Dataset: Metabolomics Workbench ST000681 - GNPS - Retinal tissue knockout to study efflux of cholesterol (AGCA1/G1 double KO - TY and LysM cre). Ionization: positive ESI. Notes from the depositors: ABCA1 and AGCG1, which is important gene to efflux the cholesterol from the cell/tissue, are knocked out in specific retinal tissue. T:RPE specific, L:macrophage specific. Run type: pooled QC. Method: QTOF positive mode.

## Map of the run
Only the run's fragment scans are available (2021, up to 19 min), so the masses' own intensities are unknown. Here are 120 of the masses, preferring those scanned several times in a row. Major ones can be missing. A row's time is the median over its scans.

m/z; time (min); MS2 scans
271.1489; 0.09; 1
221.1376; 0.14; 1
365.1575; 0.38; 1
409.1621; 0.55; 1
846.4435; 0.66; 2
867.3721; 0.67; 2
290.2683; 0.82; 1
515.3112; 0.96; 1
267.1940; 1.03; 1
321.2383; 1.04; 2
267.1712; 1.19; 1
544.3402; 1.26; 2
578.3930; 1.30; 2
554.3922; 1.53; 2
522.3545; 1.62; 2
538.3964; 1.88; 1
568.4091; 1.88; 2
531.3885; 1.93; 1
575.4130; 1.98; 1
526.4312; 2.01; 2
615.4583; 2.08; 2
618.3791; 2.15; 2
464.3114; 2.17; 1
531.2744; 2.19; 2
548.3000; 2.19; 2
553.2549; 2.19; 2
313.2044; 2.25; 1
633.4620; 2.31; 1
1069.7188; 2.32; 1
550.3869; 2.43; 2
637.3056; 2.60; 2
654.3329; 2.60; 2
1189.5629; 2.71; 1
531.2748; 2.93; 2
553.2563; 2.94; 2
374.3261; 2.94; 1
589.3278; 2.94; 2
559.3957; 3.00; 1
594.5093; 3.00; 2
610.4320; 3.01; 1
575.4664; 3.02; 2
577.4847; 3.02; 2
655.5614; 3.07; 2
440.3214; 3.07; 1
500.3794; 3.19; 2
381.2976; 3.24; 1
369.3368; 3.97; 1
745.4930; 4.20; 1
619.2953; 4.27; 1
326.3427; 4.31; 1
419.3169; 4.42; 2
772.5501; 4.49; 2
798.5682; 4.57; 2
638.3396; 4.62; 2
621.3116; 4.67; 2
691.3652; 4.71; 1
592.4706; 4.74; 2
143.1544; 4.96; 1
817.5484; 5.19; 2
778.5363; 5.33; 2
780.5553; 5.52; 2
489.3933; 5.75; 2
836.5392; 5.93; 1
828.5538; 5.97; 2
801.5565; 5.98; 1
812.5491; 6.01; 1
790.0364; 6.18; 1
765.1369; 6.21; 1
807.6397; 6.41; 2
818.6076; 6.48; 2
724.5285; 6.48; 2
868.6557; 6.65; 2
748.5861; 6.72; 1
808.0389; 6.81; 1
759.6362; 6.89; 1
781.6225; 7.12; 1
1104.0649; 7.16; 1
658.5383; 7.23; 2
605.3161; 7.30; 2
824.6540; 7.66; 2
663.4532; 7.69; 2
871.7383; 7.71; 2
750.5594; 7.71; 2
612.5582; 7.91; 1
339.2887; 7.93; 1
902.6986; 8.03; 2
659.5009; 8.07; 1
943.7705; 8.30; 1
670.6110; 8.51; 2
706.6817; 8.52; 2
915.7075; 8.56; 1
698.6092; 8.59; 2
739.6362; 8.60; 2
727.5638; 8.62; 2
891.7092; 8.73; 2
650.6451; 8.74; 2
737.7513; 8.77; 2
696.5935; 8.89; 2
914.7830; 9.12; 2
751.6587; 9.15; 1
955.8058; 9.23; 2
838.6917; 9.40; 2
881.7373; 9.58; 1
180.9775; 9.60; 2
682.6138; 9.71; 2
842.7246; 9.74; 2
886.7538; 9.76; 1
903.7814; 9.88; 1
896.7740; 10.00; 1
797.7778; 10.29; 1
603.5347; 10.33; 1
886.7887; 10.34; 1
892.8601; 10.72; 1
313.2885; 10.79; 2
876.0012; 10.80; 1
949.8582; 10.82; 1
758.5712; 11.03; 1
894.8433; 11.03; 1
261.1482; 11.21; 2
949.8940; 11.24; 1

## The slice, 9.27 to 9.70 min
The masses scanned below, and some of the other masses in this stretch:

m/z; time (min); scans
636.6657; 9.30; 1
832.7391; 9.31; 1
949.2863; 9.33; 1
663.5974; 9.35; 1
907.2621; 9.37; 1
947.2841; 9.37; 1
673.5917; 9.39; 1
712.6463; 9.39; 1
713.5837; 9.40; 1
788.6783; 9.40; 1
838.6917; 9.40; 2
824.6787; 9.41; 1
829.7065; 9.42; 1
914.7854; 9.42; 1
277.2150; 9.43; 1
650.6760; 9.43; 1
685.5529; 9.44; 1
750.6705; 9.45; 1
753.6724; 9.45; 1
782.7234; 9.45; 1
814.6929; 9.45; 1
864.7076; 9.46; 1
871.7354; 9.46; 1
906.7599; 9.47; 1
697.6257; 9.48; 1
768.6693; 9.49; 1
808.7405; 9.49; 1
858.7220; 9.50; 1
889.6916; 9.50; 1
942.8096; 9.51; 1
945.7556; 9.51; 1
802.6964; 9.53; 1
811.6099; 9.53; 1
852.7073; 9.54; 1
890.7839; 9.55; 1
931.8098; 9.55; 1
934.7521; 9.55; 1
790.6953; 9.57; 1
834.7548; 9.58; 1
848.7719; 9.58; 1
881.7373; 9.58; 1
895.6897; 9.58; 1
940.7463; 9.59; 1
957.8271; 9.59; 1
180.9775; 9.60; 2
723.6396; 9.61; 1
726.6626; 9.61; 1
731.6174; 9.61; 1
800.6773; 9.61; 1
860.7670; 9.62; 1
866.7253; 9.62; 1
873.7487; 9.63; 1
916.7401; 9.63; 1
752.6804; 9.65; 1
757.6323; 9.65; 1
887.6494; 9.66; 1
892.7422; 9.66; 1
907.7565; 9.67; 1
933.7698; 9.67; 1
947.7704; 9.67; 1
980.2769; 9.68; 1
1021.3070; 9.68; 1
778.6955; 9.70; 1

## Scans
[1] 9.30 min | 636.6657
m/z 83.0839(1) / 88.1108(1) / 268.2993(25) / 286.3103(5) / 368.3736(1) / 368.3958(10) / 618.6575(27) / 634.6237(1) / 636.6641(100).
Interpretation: Tentatively N-[(2S,3R)-3-hydroxyoctadecan-2-yl]tetracosanamide, CCCCCCCCCCCCCCCCCCCCCCCC(=O)NC(C)C(O)CCCCCCCCCCCCCCC or a related isomer (C42H85NO2, [M+H]+). Confidence 0.51.

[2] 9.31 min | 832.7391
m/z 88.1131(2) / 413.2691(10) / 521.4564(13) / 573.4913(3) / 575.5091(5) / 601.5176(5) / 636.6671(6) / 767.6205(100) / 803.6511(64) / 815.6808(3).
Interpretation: Ion formula C52H98NO6+; adduct and structure open. This scan alone may not settle the call. Some main peaks are unassigned, so the spectrum may be mixed.

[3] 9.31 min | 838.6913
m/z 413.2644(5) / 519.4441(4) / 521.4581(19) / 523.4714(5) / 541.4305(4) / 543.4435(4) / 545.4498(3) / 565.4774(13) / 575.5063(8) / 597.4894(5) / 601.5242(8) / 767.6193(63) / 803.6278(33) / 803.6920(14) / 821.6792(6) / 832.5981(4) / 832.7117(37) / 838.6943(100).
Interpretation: Tentative composition C53H92NO6+. Confidence 0.74.

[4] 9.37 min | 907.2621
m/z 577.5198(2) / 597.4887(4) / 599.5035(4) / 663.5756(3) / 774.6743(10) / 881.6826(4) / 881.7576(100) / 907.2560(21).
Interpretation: Likely siloxane background ion. This scan alone may not settle the call. Confidence 0.93.

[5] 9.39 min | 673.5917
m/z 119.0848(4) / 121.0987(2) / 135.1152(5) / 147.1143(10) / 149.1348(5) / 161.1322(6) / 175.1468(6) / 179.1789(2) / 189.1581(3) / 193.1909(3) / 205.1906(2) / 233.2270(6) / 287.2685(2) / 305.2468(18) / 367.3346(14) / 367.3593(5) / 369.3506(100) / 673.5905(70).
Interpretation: Likely the lipid CE 20:4 (C47H76O2, [M+H]+). This scan alone may not settle the call. Confidence 0.72.

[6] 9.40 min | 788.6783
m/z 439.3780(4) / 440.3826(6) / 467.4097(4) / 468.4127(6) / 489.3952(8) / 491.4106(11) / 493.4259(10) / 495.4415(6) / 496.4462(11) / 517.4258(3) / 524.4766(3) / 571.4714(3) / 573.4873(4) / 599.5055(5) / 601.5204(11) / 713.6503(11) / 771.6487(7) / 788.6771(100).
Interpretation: Ion formula C49H90NO6+; adduct and structure open. Confidence 1.00. Likely class: Glycerolipids.

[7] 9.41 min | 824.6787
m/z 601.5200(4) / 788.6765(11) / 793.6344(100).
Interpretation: Precursor loses CH5N to 793.6344. Tentative composition C52H90NO6+.

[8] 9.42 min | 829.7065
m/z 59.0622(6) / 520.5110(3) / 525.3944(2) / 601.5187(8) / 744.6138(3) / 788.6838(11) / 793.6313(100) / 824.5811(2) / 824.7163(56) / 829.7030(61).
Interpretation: Ion formula C51H93N2O6+; adduct and structure open. Another ion of the same compound would help confirm this. Some main peaks are unassigned, so the spectrum may be mixed.

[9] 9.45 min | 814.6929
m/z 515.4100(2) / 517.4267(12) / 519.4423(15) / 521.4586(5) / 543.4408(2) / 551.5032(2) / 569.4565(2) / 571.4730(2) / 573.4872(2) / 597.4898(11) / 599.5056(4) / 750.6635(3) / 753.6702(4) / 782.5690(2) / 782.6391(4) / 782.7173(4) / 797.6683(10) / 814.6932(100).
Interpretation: Ion formula C51H92NO6+; adduct and structure open. Confidence 0.97.

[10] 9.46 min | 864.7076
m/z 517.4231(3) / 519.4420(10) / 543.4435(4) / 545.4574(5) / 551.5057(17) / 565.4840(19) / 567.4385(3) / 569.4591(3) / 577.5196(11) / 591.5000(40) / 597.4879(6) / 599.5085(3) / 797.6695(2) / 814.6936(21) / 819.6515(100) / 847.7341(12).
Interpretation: Ion formula C55H94NO6+; adduct and structure open. Confidence 0.90.

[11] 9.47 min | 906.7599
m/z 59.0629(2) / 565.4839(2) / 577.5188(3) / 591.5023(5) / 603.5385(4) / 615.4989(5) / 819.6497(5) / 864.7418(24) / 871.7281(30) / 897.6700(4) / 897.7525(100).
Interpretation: Precursor loses C2H2O to 864.7418. Tentative composition C58H100NO6+.

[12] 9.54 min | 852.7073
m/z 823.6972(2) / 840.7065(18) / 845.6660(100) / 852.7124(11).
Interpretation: Tentative composition C54H94NO6+. Some main peaks are unassigned, so the spectrum may be mixed.

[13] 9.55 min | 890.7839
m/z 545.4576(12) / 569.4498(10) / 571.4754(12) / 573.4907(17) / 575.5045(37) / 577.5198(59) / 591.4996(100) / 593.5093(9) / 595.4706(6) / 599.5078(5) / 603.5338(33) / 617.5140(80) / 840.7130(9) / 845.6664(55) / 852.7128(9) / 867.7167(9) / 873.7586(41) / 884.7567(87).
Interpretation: Precursor loses NH3 to 873.7586. Tentative composition C55H104NO7+.

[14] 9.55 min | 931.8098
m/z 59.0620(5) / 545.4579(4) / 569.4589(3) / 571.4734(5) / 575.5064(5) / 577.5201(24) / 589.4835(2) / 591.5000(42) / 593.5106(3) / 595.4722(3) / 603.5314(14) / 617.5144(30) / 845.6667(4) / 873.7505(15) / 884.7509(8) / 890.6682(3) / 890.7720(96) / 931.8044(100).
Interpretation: Ion formula C57H107N2O7+; adduct and structure open. Another ion of the same compound would help confirm this. Confidence 0.93.

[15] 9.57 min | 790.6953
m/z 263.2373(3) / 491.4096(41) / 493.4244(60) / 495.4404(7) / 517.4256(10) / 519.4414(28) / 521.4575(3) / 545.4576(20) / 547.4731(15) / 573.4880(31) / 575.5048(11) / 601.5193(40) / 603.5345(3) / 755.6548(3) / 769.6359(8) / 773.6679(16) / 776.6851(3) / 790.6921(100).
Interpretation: Level 3: TG 46:3 | C49H88O6 | [M+NH4]+.

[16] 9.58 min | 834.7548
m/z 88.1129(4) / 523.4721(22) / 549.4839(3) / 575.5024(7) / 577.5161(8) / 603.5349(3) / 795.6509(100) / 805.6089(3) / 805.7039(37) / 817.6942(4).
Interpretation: triacylglycerol; TG 49:2; C52H96O6; [M+NH4]+.

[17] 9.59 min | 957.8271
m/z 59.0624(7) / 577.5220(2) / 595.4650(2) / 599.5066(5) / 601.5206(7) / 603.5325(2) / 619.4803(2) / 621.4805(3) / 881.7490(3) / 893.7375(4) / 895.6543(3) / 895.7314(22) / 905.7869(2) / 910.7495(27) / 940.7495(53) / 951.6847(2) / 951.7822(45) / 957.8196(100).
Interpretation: Tentative composition C59H109N2O7+. Another ion of the same compound would help confirm this. Some main peaks are unassigned, so the spectrum may be mixed.

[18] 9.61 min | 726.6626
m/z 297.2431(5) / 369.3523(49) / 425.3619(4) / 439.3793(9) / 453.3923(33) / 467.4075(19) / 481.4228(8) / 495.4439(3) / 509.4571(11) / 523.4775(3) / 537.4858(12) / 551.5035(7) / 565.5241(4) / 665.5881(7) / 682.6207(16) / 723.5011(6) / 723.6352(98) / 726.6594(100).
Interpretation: Ion formula C44H88NO6+; adduct and structure open. Confidence 0.95.

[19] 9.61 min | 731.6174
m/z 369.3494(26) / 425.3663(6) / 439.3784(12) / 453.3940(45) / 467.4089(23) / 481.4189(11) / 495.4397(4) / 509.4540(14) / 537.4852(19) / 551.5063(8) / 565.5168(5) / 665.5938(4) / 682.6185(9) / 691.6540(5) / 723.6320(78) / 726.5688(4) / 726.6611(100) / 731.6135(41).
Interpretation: Ion formula C44H84NaO6+; adduct and structure open.

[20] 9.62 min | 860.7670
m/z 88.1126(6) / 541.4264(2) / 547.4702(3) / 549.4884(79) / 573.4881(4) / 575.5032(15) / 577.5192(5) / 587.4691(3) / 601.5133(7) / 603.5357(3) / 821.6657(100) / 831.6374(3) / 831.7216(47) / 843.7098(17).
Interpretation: Ion formula C54H102NO6+; adduct and structure open. This scan alone may not settle the call.

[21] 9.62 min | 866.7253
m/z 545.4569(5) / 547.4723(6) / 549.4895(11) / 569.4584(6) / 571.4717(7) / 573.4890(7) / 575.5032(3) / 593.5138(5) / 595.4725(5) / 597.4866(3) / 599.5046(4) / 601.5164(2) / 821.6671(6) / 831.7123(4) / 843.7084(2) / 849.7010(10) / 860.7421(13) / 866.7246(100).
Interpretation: Precursor loses C2H7N to 821.6671. Ion formula C55H96NO6+; adduct and structure open. Confidence 0.99.

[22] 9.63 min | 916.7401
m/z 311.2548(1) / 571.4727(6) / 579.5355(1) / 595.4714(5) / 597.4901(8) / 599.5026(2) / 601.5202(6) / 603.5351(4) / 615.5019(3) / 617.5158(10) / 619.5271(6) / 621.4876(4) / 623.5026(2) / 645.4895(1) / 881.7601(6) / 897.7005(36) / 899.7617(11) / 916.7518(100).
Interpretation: Tentative composition C59H98NO6+.

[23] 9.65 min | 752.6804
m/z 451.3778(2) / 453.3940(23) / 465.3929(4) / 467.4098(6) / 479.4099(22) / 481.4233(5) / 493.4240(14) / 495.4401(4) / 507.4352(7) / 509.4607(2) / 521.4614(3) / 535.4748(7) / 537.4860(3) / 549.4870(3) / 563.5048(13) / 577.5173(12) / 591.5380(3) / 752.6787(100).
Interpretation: Level 3: TG 43:1 | C46H86O6 | [M+NH4]+.

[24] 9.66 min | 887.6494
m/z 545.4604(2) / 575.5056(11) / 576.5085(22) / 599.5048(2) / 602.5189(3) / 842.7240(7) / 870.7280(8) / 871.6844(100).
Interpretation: Tentative composition C55H92KO6+. Another ion of the same compound would help confirm this. Some main peaks are unassigned, so the spectrum may be mixed.

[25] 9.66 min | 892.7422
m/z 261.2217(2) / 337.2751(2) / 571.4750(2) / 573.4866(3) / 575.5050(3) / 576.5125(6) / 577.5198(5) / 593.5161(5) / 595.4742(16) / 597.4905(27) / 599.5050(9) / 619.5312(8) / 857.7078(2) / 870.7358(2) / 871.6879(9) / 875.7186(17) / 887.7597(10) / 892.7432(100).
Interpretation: Ion formula C57H98NO6+; adduct and structure open. Confidence 0.99. Likely class: Glycerolipids.

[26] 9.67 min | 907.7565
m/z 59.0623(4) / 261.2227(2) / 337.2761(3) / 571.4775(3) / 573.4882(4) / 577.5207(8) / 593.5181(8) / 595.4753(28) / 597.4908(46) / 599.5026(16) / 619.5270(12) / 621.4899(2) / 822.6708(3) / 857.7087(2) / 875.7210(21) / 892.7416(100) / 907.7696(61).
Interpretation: Tentative composition C57H99N2O6+. Another ion of the same compound would help confirm this. Confidence 0.56.

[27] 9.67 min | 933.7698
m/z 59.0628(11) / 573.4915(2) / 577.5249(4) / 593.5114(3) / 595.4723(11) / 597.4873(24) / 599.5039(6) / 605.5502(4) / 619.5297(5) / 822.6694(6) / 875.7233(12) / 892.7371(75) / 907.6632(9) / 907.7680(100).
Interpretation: Ion formula C59H101N2O6+; adduct and structure open. Another ion of the same compound would help confirm this. Confidence 0.95.

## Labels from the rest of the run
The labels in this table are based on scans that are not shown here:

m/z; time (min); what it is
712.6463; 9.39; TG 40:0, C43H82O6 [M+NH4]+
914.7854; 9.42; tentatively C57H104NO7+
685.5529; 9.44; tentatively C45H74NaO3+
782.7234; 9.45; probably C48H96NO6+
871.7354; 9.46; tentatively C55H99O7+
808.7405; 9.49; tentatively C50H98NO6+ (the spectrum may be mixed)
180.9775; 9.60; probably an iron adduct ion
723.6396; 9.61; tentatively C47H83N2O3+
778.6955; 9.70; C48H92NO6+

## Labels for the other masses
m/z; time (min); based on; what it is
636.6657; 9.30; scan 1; tentatively N-[(2S,3R)-3-hydroxyoctadecan-2-yl]tetracosanamide or an isomer, C42H85NO2 [M+H]+
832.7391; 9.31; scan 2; probably C52H98NO6+ (the spectrum may be mixed)
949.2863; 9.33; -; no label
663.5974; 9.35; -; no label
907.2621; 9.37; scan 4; probably a siloxane background ion
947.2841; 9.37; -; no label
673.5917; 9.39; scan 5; likely CE 20:4, C47H76O2 [M+H]+
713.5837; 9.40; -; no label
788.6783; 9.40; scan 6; C49H90NO6+
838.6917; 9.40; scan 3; tentatively C53H92NO6+
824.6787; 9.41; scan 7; tentatively C52H90NO6+
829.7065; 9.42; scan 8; probably C51H93N2O6+ (the spectrum may be mixed)
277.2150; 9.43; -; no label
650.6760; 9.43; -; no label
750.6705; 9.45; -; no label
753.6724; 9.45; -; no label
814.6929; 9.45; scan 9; C51H92NO6+
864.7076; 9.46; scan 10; C55H94NO6+
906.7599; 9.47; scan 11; tentatively C58H100NO6+
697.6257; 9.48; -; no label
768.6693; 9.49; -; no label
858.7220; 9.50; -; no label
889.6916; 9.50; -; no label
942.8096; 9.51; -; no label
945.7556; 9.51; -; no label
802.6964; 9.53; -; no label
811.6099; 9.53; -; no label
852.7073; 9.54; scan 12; tentatively C54H94NO6+ (the spectrum may be mixed)
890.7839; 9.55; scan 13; tentatively C55H104NO7+
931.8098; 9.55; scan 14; probably C57H107N2O7+
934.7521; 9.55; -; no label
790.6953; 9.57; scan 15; TG 46:3, C49H88O6 [M+NH4]+
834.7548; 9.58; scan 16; TG 49:2, C52H96O6 [M+NH4]+
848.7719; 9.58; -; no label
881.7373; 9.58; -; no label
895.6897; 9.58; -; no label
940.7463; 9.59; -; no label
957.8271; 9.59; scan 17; tentatively C59H109N2O7+ (the spectrum may be mixed)
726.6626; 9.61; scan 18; C44H88NO6+
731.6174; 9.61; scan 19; probably C44H84NaO6+
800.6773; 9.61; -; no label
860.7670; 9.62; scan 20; probably C54H102NO6+
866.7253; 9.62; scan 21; C55H96NO6+
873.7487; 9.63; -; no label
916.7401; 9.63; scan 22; tentatively C59H98NO6+
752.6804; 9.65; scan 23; TG 43:1, C46H86O6 [M+NH4]+
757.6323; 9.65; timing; probably [M+Na]+ of the molecule that gives 752.6804 (TG 43:1)
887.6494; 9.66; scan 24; tentatively C55H92KO6+ (the spectrum may be mixed)
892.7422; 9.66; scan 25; C57H98NO6+
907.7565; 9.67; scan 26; tentatively C57H99N2O6+
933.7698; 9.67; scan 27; probably C59H101N2O6+
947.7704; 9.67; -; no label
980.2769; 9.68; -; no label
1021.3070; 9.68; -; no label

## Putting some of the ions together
- At 9.65 min, 2 masses probably come from one molecule, TG 43:1 (C46H86O6): 752.6804 [M+NH4]+ and 757.6323 [M+Na]+.